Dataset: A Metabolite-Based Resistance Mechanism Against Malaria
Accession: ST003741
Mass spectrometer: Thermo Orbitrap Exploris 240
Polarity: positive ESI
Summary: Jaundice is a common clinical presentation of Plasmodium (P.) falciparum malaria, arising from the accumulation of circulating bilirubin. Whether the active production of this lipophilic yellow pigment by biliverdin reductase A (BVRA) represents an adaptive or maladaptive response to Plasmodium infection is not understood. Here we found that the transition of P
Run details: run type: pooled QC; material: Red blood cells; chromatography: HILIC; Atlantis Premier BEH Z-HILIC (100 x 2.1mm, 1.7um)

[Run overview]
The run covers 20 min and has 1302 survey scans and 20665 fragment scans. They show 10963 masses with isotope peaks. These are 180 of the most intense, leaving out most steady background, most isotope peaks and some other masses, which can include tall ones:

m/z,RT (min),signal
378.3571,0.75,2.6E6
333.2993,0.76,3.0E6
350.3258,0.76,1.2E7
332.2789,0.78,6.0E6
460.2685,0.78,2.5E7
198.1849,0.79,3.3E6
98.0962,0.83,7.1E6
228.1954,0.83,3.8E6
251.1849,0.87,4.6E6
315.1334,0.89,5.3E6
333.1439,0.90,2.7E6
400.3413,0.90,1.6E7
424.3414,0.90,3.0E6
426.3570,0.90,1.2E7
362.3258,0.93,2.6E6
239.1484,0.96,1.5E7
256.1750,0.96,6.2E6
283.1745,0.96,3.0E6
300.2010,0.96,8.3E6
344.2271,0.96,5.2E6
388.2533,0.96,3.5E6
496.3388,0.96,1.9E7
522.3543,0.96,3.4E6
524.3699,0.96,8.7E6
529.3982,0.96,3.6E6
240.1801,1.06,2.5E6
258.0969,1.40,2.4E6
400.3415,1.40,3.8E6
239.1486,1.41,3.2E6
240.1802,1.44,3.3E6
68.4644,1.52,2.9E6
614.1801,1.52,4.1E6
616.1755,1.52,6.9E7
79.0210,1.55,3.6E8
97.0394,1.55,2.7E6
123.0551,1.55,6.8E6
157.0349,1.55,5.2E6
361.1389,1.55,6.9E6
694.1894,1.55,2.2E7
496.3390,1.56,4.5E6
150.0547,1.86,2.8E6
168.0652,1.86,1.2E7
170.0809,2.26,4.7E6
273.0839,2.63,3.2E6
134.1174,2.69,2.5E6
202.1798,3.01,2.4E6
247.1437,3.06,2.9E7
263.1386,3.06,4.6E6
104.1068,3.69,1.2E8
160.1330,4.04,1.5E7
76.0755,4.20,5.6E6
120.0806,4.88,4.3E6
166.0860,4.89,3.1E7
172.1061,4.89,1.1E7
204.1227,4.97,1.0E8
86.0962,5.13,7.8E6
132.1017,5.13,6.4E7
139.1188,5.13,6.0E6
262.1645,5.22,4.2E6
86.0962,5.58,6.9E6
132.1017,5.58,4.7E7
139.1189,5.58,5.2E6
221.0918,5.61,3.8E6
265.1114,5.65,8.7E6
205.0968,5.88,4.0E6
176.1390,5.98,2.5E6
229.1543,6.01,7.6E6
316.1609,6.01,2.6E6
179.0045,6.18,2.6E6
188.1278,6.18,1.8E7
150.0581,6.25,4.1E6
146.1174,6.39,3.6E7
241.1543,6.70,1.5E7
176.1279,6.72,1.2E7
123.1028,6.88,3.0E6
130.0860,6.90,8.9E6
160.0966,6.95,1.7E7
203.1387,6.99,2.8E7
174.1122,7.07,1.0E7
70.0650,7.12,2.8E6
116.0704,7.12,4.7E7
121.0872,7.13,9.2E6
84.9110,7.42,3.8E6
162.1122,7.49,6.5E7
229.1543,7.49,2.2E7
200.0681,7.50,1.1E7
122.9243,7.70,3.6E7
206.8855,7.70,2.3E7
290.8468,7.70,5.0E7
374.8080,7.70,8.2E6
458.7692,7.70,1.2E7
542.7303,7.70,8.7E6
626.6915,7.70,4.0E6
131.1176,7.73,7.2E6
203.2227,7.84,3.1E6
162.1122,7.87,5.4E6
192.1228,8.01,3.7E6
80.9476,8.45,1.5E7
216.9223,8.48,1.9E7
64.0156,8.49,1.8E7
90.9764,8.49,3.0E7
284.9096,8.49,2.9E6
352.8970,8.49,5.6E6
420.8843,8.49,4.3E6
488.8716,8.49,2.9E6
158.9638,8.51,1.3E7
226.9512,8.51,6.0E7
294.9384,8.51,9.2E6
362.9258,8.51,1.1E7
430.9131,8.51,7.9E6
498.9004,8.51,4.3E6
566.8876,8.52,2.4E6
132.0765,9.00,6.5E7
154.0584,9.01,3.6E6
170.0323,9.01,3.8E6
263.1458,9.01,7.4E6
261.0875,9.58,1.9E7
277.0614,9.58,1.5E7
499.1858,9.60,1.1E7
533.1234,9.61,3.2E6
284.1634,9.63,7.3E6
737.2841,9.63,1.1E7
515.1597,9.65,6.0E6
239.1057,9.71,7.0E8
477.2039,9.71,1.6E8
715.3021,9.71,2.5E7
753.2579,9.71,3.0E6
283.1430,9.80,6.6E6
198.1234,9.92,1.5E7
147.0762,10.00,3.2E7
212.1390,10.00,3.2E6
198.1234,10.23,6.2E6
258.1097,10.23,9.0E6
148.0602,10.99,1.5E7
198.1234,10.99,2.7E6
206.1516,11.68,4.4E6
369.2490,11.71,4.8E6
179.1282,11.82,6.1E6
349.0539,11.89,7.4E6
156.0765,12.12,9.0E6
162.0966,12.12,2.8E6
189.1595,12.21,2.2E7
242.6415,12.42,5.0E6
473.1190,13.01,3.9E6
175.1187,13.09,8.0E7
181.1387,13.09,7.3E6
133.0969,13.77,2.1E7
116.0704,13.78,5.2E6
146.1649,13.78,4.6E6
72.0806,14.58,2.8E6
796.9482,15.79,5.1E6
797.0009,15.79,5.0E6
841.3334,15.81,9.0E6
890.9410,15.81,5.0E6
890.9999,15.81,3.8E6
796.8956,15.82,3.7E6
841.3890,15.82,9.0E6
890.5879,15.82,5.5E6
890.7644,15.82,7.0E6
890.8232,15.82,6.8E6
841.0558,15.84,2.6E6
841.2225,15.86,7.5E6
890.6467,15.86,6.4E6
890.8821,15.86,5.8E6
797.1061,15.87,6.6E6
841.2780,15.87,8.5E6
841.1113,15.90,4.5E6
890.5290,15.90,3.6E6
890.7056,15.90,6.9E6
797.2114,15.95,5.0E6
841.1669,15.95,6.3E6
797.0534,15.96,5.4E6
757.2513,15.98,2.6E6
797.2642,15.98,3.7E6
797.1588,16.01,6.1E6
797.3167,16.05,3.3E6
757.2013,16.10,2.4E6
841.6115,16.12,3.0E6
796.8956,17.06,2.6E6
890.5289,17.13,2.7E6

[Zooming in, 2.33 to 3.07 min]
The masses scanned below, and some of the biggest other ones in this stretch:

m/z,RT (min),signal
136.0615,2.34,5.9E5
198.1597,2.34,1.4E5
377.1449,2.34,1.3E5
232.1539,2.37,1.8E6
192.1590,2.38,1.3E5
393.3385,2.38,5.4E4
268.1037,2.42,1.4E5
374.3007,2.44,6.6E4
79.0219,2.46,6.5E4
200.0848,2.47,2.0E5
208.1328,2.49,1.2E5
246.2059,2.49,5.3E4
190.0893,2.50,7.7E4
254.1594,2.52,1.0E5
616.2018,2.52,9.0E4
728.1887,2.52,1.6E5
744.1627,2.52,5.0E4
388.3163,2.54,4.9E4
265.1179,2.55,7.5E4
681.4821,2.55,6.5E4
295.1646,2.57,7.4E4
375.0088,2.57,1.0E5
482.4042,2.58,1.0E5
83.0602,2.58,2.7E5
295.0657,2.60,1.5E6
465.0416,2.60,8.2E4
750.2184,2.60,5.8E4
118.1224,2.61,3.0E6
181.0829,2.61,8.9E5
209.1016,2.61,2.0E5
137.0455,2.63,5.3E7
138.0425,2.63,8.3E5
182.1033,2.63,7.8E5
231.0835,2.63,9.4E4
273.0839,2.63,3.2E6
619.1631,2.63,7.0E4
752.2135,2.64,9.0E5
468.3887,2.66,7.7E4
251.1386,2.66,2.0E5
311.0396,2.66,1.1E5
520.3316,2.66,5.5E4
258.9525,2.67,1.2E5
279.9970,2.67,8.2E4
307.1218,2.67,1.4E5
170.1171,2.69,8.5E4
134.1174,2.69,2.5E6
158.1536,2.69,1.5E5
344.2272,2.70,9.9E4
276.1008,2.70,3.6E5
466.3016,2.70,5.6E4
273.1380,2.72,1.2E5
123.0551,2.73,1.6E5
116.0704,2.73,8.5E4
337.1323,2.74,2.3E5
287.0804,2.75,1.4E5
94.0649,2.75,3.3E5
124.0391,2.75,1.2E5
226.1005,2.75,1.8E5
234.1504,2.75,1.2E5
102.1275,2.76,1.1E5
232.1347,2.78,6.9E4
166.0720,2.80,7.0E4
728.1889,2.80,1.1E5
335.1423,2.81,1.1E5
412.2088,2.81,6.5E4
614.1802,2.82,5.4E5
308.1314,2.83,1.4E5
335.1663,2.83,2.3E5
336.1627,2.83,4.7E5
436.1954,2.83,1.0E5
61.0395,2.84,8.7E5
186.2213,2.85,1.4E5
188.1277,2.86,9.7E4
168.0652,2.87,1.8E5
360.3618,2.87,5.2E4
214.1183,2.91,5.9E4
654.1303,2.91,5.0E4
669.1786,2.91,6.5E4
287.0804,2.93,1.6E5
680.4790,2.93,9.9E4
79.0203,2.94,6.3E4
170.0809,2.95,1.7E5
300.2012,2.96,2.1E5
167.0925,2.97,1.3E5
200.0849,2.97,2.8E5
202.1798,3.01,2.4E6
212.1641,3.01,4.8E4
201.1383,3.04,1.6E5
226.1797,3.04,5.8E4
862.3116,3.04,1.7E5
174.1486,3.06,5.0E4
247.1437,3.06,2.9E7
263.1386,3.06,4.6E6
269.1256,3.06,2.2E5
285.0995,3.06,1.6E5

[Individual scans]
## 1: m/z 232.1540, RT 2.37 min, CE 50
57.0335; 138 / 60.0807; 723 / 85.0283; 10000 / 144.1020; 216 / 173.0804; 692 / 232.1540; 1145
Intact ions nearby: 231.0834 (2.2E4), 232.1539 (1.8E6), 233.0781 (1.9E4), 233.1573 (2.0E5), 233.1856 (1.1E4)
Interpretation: [M+H]+ of CAR 4:0, C11H21NO4 (rule-based lipid annotation).
Peak assignments:
- 60.0807 C3H10N+
- 85.0283 C4H5O2+
- 173.0804 C8H13O4+ (loss of C3H9N)
- 232.1540 precursor

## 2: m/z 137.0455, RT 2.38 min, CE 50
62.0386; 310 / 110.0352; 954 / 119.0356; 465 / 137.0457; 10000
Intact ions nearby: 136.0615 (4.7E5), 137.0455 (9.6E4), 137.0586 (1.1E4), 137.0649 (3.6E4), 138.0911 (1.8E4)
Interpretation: [M+H]+ of C5H4N4O; best candidate, uncertain: Allopurinol, Oc1ncnc2n[nH]cc12.
Possible structures for C5H4N4O [M+H]+ (probability):
- 0.56 Allopurinol, Oc1ncnc2n[nH]cc12
- 0.08 Hypoxanthine, Oc1ncnc2nc[nH]c12
- 0.36 other
Peak assignments:
- 110.0352 C4H4N3O+ (loss of HCN)
- 119.0356 C5H3N4+ (loss of H2O)
- 137.0457 precursor

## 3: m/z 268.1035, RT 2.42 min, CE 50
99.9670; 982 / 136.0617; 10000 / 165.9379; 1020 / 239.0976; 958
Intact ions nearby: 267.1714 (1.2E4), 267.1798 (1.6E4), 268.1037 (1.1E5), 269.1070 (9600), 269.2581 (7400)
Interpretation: Composition C10H14N5O4+; not identified further.
Possible structures for C10H13N5O4 [M+H]+ (probability):
- 0.18 2-(hydroxymethyl)-5-(2-imino-1H-purin-9-yl)oxolane-3,4-diol, N=c1nc2c(c[nH]1)ncn2C1OC(CO)C(O)C1O
- 0.06 Adenosine, Nc1ncnc2c1ncn2C1OC(CO)C(O)C1O
- 0.05 2-(6-aminopurin-9-yl)oxane-3,4,5-triol, Nc1ncnc2c1ncn2C1OCC(O)C(O)C1O
- 0.71 other
Peak assignments:
- 136.0617 C5H6N5+

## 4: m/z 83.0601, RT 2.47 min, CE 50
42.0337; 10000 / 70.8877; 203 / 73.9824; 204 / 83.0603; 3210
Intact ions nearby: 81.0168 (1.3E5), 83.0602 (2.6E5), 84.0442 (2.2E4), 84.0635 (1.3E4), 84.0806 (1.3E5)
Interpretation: Composition C4H7N2+; not identified further.
Peak assignments:
- 42.0337 C2H4N+ (loss of C2H3N)
- 83.0603 precursor

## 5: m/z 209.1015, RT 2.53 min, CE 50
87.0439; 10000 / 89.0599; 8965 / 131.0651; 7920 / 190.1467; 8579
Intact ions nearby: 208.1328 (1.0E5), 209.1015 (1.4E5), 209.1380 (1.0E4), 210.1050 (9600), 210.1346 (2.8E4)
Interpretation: Composition C8H17O6+; not identified further.
Peak assignments:
- 87.0439 C4H7O2+
- 89.0599 C4H9O2+

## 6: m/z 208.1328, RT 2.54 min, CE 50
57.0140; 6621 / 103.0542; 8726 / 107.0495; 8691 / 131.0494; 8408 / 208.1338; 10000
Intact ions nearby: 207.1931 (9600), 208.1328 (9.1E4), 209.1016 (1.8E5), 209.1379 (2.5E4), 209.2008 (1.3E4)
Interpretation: Composition C12H18NO2+; not identified further.
Peak assignments:
- 103.0542 C8H7+
- 107.0495 C7H7O+
- 131.0494 C9H7O+
- 208.1338 precursor

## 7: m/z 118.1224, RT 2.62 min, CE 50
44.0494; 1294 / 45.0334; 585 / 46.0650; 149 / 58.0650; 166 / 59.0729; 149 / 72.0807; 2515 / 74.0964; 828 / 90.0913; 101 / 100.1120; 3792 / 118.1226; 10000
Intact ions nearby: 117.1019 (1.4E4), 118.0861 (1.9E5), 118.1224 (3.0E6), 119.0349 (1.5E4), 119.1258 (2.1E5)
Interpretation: Neutral formula C6H15NO ([M+H]+); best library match N,N-Diethylethanolamine, SMILES C(CO)N(CC)CC.
Peak assignments:
- 44.0494 C2H6N+ (loss of C4H10O)
- 45.0334 C2H5O+ (loss of C4H11N)
- 72.0807 C4H10N+ (loss of C2H6O)
- 74.0964 C4H12N+ (loss of C2H4O)
- 100.1120 C6H14N+ (loss of H2O)
- 118.1226 precursor

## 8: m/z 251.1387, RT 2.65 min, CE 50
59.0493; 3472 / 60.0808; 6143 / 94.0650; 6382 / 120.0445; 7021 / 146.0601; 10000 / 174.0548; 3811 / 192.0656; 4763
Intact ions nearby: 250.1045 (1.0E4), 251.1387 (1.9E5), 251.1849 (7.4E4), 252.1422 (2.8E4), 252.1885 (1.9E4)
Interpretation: Composition C13H19N2O3+; not identified further.
Peak assignments:
- 59.0493 C3H7O+
- 60.0808 C3H10N+
- 94.0650 C6H8N+
- 120.0445 C7H6NO+
- 146.0601 C9H8NO+
- 174.0548 C10H8NO2+
- 192.0656 C10H10NO3+ (loss of C3H9N)

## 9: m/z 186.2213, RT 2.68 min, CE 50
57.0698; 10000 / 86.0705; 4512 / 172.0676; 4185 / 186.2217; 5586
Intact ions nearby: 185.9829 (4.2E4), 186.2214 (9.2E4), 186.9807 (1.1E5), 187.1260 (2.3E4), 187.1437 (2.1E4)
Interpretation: Composition C12H28N+; not identified further. Likely class: Organonitrogen compounds.
Peak assignments:
- 57.0698 C4H9+
- 186.2217 precursor

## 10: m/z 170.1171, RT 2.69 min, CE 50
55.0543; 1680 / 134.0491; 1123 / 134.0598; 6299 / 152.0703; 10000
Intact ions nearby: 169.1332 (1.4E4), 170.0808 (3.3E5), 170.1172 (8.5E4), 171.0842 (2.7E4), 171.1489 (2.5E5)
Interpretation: Ion formula probably C9H16NO2+. A better scan would help confirm this. Much of the strong signal is not assigned to this ion. The spectrum may be mixed.

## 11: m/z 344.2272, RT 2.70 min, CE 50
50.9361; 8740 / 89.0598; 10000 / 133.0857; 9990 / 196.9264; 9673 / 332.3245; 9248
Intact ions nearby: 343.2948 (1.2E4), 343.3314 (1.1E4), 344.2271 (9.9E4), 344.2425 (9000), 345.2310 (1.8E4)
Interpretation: [M+NH4]+ of C14H30O8: heptaethylene glycol, OCCOCCOCCOCCOCCOCCOCCO. Much of the strong signal is not assigned to this ion.

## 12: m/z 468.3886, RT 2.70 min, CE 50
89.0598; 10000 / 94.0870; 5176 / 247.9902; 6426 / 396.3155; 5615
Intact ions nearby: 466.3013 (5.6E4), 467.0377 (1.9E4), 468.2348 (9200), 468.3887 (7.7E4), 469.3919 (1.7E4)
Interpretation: Ion formula probably C24H54NO7+.

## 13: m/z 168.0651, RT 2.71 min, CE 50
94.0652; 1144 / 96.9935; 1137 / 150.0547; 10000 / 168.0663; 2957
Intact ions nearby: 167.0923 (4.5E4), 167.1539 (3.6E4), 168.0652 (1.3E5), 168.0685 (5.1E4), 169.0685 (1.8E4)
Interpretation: Likely formula C8H9NO3 ([M+H]+, ion C8H10NO3+).
Possible structures for C8H9NO3 [M+H]+ (probability):
- 0.34 Pyridoxal, Cc1ncc(CO)c(C=O)c1O
- 0.04 2,5-dimethyl-4-oxo-1H-pyridine-3-carboxylic acid, Cc1[nH]cc(C)c(=O)c1C(=O)O
- 0.62 other
Peak assignments:
- 94.0652 C6H8N+ (loss of C2H2O3)
- 150.0547 C8H8NO2+ (loss of H2O)
- 168.0663 precursor

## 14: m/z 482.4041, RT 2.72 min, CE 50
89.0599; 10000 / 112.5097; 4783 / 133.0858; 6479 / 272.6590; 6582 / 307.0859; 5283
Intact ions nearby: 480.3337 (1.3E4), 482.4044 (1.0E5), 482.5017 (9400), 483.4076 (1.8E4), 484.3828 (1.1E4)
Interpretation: Ion formula probably C25H56NO7+. A better scan would help confirm this. Much of the strong signal is not assigned to this ion.

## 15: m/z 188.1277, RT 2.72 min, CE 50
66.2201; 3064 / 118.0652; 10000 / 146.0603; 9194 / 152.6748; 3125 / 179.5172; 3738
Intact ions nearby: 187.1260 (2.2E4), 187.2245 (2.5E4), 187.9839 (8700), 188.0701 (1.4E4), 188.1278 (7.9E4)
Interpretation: Composition C9H18NO3+; not identified further. A better scan would help confirm this. Much of the strong signal is not assigned to this ion.

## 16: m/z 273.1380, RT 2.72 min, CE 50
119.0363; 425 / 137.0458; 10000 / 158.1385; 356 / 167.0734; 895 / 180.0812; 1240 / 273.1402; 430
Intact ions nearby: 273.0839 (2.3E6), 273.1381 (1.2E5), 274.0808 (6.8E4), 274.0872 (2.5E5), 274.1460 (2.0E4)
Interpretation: Ion formula probably C19H17N2+. A better scan would help confirm this. Much of the strong signal is not assigned to this ion. The spectrum may be mixed.

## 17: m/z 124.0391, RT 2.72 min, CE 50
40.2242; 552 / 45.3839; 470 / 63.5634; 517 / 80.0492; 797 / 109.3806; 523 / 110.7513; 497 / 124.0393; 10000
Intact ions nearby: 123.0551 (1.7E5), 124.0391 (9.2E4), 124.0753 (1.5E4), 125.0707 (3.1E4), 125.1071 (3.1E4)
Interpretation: Composition C6H6NO2+; not identified further. A better scan would help confirm this.

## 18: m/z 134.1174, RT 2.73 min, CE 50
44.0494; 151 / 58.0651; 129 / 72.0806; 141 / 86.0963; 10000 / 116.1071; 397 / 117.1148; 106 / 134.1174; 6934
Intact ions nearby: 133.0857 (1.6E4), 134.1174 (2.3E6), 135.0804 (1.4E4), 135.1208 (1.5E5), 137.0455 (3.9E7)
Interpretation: Composition C6H16NO2+; not identified further.
Peak assignments:
- 86.0963 C5H12N+ (loss of CH4O2)
- 134.1174 precursor

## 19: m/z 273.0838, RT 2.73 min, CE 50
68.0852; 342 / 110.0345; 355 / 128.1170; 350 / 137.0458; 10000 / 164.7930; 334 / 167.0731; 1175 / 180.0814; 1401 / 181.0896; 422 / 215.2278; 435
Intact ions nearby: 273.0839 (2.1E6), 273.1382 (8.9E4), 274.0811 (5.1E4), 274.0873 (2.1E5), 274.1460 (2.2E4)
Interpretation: This mass peaks at the same time as that of scan 2, and together they fit one molecule, C5H4N4O, as [M+H]+ there and [2M+H]+ here. The ion is then C10H9N8O2+.
Peak assignments:
- 137.0458 C5H5N4O+

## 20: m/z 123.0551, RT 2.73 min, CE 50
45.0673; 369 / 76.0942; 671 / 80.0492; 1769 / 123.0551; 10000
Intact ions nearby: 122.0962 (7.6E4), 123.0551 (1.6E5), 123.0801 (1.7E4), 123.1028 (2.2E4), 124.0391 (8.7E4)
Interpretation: Likely formula C6H6N2O ([M+H]+, ion C6H7N2O+).
Possible structures for C6H6N2O [M+H]+ (probability):
- 0.43 Nicotinamide, NC(=O)c1cccnc1
- 0.11 Isonicotinamide, NC(=O)c1ccncc1
- 0.06 4H-pyrrolo[1,2-e][1,2,5]oxadiazine, C1=NOc2cccn2C1
- 0.40 other
Peak assignments:
- 80.0492 C5H6N+ (loss of HNCO)
- 123.0551 precursor

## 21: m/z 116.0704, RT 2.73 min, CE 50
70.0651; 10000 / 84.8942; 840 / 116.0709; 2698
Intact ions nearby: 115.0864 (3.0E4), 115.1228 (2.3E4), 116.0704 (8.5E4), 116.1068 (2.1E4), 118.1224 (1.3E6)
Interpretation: Likely formula C5H9NO2 ([M+H]+, ion C5H10NO2+). A better scan would help confirm this.
Possible structures for C5H9NO2 [M+H]+ (probability):
- 0.26 Proline, O=C(O)C1CCCN1
- 0.74 other
Peak assignments:
- 70.0651 C4H8N+ (loss of CH2O2)
- 116.0709 precursor

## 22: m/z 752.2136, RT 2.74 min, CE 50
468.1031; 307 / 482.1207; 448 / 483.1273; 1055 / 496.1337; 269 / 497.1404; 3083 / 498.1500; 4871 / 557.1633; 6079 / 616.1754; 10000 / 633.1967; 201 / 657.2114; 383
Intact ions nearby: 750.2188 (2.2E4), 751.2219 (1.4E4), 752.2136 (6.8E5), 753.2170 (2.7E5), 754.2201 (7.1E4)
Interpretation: Formula candidates: C32H38N3O18+, score 0.76. If right, neutral C32H37N3O18, [M+H]+. Assuming C32H38N3O18+: assigned ions: 616.1754 C28H30N3O13+, 498.1500 C24H24N3O9+, 497.1404 C21H25N2O12+, 483.1273 C25H23O10+. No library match.

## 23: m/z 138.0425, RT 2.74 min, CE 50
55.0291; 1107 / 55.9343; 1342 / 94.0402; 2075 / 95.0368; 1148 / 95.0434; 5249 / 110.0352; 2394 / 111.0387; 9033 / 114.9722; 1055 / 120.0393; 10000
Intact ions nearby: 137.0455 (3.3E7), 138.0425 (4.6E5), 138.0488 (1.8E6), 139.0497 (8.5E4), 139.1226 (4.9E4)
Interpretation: By mass alone: 110.0352 C4H4N3O+, 94.0402 C4H4N3+, 55.0291 C2H3N2+. Formula: undetermined. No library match. The spectrum may be mixed.

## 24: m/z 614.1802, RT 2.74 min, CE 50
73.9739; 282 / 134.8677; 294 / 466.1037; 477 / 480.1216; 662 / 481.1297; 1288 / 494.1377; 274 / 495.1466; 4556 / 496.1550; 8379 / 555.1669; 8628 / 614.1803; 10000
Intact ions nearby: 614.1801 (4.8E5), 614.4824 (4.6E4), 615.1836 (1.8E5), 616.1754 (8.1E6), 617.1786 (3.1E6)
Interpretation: Formula candidates: C37H28NO8+, score 0.41. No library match.

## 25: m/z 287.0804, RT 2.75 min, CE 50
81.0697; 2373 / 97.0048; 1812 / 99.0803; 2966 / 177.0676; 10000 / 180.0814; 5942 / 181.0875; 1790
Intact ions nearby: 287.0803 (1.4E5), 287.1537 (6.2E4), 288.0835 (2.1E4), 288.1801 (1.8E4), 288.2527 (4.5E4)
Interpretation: Likely formula C9H20O6P2 ([M+H]+, ion C9H21O6P2+).
Possible structures for C9H20O6P2 [M+H]+ (probability):
- 0.38 CCC1(COP(C)(=O)OC)COP(C)(=O)OC1
- 0.62 other
Peak assignments:
- 81.0697 C6H9+
- 97.0048 CH6O3P+
- 99.0803 C6H11O+
- 177.0676 C7H14O3P+

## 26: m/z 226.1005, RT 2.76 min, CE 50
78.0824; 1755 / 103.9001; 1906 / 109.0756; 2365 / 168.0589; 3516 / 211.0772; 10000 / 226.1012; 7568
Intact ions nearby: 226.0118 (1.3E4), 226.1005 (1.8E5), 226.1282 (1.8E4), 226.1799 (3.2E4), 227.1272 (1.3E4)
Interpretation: Likely formula C10H15N3OS ([M+H]+, ion C10H16N3OS+).
Peak assignments:
- 109.0756 C6H9N2+
- 168.0589 C7H10N3S+ (loss of C3H6O)
- 211.0772 C9H13N3OS+•
- 226.1012 precursor

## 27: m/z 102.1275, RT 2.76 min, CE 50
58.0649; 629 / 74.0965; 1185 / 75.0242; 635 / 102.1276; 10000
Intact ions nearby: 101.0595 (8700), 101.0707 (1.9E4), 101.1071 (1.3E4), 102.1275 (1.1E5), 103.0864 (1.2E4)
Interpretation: Likely formula C6H15N ([M+H]+, ion C6H16N+).
Possible structures for C6H15N [M+H]+ (probability):
- 0.43 Triethylamine, CCN(CC)CC
- 0.15 hexylamine, CCCCCCN
- 0.42 other
Peak assignments:
- 58.0649 C3H8N+ (loss of C3H8)
- 74.0965 C4H12N+ (loss of C2H4)
- 102.1276 precursor

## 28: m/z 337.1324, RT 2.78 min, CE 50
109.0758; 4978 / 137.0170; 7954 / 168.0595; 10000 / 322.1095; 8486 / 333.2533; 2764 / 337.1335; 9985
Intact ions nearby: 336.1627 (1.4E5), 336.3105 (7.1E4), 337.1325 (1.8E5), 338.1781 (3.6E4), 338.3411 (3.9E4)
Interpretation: Ion formula probably C15H21N4O3S+.
Peak assignments:
- 109.0758 C6H9N2+
- 137.0170 C6H5N2S+
- 168.0595 C7H10N3S+
- 322.1095 C14H18N4O3S+•
- 337.1335 precursor

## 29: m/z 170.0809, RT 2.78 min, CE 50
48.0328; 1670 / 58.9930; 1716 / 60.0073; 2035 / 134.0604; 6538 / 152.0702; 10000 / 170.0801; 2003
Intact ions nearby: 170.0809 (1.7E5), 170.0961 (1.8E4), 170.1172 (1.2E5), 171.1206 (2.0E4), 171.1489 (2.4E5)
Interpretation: Likely formula C8H11NO3 ([M+H]+, ion C8H12NO3+).
Possible structures for C8H11NO3 [M+H]+ (probability):
- 0.49 pyridoxine, Cc1ncc(CO)c(CO)c1O
- 0.06 2,5-bis(hydroxymethyl)-4-methylpyridin-3-ol, Cc1c(CO)cnc(CO)c1O
- 0.45 other
Peak assignments:
- 60.0073 CH2NO2+
- 134.0604 C8H8NO+ (loss of 2 H2O)
- 152.0702 C8H10NO2+ (loss of H2O)
- 170.0801 precursor

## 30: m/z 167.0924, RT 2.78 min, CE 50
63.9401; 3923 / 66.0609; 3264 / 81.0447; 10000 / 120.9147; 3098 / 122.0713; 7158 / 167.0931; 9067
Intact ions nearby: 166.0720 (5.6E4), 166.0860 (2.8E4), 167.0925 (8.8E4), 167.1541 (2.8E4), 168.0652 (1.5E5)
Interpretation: Likely formula C7H10N4O ([M+H]+, ion C7H11N4O+).
Possible structures for C7H10N4O [M+H]+ (probability):
- 0.44 4-amino-5-formamidomethyl-2-methylpyrimidine, Cc1ncc(CNC=O)c(N)n1
- 0.08 3-methyl-7,8-dihydro-4H-imidazo[4,5-d][1,3]diazepin-8-ol, Cn1cnc2c1NC=NCC2O
- 0.48 other
Peak assignments:
- 81.0447 C4H5N2+ (loss of C3H6N2O)
- 122.0713 C6H8N3+ (loss of CH3NO)
- 167.0931 precursor

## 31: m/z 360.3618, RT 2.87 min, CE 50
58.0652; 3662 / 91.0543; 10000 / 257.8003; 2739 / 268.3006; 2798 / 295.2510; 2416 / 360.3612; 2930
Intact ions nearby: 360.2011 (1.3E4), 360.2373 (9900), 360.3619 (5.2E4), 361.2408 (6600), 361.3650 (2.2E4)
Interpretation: Composition C25H46N+; not identified further.
Peak assignments:
- 58.0652 C3H8N+
- 91.0543 C7H7+
- 268.3006 C18H38N+ (loss of C7H8)
- 360.3612 precursor

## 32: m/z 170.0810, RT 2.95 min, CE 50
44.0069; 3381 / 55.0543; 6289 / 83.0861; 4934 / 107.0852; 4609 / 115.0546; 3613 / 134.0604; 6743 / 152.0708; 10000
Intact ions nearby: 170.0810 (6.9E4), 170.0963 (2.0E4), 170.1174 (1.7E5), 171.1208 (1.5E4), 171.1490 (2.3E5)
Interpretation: Likely formula C8H11NO3 ([M+H]+, ion C8H12NO3+). The spectrum may be mixed.
Possible structures for C8H11NO3 [M+H]+ (probability):
- 0.48 pyridoxine, Cc1ncc(CO)c(CO)c1O
- 0.04 1-(2-hydroxy-2-methylpropyl)pyrrole-2,5-dione, CC(C)(O)CN1C(=O)C=CC1=O
- 0.48 other
Peak assignments:
- 55.0543 C4H7+
- 83.0861 C6H11+ (loss of C2HNO3)
- 134.0604 C8H8NO+ (loss of 2 H2O)
- 152.0708 C8H10NO2+ (loss of H2O)

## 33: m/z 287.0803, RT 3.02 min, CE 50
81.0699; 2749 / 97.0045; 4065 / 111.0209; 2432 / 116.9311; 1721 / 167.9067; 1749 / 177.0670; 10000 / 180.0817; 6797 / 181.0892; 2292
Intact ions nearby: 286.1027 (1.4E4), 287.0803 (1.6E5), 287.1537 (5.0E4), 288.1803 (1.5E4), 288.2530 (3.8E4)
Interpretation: Ion formula probably C9H21O6P2+.
Possible structures for C9H20O6P2 [M+H]+ (probability):
- 0.37 CCC1(COP(C)(=O)OC)COP(C)(=O)OC1
- 0.63 other
Peak assignments:
- 81.0699 C6H9+
- 97.0045 CH6O3P+
- 111.0209 C2H8O3P+
- 177.0670 C7H14O3P+

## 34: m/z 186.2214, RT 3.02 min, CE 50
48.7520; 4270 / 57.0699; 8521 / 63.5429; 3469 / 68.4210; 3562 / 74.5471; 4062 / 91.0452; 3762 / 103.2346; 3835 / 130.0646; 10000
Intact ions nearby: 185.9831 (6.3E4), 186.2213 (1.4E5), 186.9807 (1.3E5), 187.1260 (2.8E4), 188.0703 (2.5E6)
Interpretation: Composition C12H28N+; not identified further. Much of the strong signal is not assigned to this ion.

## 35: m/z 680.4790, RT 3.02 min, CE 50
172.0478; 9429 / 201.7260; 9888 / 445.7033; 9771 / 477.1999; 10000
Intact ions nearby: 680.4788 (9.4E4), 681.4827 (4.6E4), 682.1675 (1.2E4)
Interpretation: Ion formula probably C42H67NO4P+. Another ion of the same compound would help confirm this. Much of the strong signal is not assigned to this ion.

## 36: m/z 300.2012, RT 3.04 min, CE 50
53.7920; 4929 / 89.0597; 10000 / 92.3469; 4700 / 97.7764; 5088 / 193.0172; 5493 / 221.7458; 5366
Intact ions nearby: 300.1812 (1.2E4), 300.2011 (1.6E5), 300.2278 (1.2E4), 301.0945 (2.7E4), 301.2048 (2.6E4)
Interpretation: Ion formula probably C12H30NO7+. Another ion of the same compound would help confirm this. Much of the strong signal is not assigned to this ion.

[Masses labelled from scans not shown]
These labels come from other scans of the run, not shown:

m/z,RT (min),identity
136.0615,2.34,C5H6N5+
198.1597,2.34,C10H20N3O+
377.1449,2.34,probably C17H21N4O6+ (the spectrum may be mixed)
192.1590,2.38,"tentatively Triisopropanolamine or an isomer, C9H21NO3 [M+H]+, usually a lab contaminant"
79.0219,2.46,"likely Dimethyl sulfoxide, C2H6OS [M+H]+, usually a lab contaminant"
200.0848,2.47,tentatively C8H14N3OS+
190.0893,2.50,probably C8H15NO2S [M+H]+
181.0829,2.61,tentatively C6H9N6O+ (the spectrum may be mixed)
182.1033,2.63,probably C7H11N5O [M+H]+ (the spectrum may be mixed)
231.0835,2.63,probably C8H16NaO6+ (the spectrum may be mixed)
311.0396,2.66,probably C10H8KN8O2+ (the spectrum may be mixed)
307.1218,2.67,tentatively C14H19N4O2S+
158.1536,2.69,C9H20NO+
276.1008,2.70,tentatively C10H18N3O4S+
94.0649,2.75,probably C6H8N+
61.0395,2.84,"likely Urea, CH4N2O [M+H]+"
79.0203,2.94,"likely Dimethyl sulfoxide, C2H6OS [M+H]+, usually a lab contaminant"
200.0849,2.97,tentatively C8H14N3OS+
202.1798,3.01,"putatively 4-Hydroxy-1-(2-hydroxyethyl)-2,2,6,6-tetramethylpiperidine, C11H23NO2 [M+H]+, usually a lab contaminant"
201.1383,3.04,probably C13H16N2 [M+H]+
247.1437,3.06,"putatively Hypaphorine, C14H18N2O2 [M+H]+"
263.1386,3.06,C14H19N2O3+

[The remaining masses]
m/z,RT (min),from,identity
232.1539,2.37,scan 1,"CAR 4:0, C11H21NO4 [M+H]+"
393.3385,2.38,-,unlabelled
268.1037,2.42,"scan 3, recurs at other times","C10H14N5O4+ (perhaps background, or a peak's tail)"
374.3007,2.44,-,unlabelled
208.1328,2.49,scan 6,C12H18NO2+
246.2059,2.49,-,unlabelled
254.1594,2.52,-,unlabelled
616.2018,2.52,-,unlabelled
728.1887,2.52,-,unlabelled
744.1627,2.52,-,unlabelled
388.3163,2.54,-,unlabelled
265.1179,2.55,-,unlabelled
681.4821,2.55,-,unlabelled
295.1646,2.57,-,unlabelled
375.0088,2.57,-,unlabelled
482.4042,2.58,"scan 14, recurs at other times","tentatively C25H56NO7+ (the spectrum may be mixed) (perhaps background, or a peak's tail)"
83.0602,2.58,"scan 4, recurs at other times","C4H7N2+ (perhaps background, or a peak's tail)"
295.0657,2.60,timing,probably [2M+Na]+ of the molecule that gives 137.0455 (tentatively Allopurinol)
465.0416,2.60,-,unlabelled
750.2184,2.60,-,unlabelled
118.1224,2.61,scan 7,"putatively N,N-Diethylethanolamine, C6H15NO [M+H]+, usually a lab contaminant"
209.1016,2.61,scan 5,C8H17O6+
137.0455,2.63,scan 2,"tentatively Allopurinol, C5H4N4O [M+H]+"
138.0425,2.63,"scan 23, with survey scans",probably an isotope peak of 137.0455
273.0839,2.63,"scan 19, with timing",probably [2M+H]+ of the molecule that gives 137.0455 (tentatively Allopurinol)
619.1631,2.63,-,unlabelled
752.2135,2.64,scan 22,unlabelled
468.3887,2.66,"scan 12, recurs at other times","tentatively C24H54NO7+ (perhaps background, or a peak's tail)"
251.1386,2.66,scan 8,C13H19N2O3+
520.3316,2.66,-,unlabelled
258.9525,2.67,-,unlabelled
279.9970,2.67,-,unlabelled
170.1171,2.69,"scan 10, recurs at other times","tentatively C9H16NO2+ (the spectrum may be mixed) (perhaps background, or a peak's tail)"
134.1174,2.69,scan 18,C6H16NO2+
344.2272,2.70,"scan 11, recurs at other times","likely heptaethylene glycol, C14H30O8 [M+NH4]+ (the spectrum may be mixed), usually a lab contaminant (perhaps background, or a peak's tail)"
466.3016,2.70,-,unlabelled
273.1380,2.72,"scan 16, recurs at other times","tentatively C19H17N2+ (the spectrum may be mixed) (perhaps background, or a peak's tail)"
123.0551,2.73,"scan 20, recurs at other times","probably C6H6N2O [M+H]+ (perhaps background, or a peak's tail)"
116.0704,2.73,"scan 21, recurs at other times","probably C5H9NO2 [M+H]+ (perhaps background, or a peak's tail)"
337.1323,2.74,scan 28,tentatively C15H21N4O3S+
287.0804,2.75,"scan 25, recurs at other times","probably C9H20O6P2 [M+H]+ (perhaps background, or a peak's tail)"
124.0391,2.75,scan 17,probably C6H6NO2+
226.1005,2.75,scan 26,probably C10H15N3OS [M+H]+
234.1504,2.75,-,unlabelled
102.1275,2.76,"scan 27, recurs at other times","probably C6H15N [M+H]+ (perhaps background, or a peak's tail)"
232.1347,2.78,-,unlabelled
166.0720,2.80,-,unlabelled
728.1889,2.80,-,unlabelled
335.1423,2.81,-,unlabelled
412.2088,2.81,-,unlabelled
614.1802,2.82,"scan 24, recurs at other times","unlabelled (perhaps background, or a peak's tail)"
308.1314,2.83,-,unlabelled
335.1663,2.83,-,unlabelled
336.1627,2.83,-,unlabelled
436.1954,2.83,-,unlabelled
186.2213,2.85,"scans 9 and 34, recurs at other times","C12H28N+ (perhaps background, or a peak's tail)"
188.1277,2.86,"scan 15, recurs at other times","probably C9H18NO3+ (the spectrum may be mixed) (perhaps background, or a peak's tail)"
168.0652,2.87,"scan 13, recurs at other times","probably C8H9NO3 [M+H]+ (perhaps background, or a peak's tail)"
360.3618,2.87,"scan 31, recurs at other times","C25H46N+ (perhaps background, or a peak's tail)"
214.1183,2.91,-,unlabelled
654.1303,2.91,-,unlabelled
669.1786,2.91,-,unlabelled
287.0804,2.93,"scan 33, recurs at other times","tentatively C9H21O6P2+ (perhaps background, or a peak's tail)"
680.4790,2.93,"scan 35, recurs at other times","tentatively C42H67NO4P+ (the spectrum may be mixed) (perhaps background, or a peak's tail)"
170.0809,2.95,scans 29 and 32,probably C8H11NO3 [M+H]+
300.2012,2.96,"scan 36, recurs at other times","tentatively C12H30NO7+ (the spectrum may be mixed) (perhaps background, or a peak's tail)"
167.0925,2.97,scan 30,probably C7H10N4O [M+H]+
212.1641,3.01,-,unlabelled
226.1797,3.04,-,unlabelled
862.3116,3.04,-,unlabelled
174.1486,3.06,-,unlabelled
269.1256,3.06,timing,probably [M+Na]+ of the molecule that gives 247.1437 (putatively Hypaphorine)
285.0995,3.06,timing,probably [M+K]+ of the molecule that gives 247.1437 (putatively Hypaphorine)

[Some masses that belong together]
- At 2.63 min, 3 masses probably come from one molecule, tentatively Allopurinol (C5H4N4O): 137.0455 [M+H]+, 273.0839 [2M+H]+ and 295.0657 [2M+Na]+.
- At 3.06 min, 3 masses probably come from one molecule, putatively Hypaphorine (C14H18N2O2): 247.1437 [M+H]+, 269.1256 [M+Na]+ and 285.0995 [M+K]+.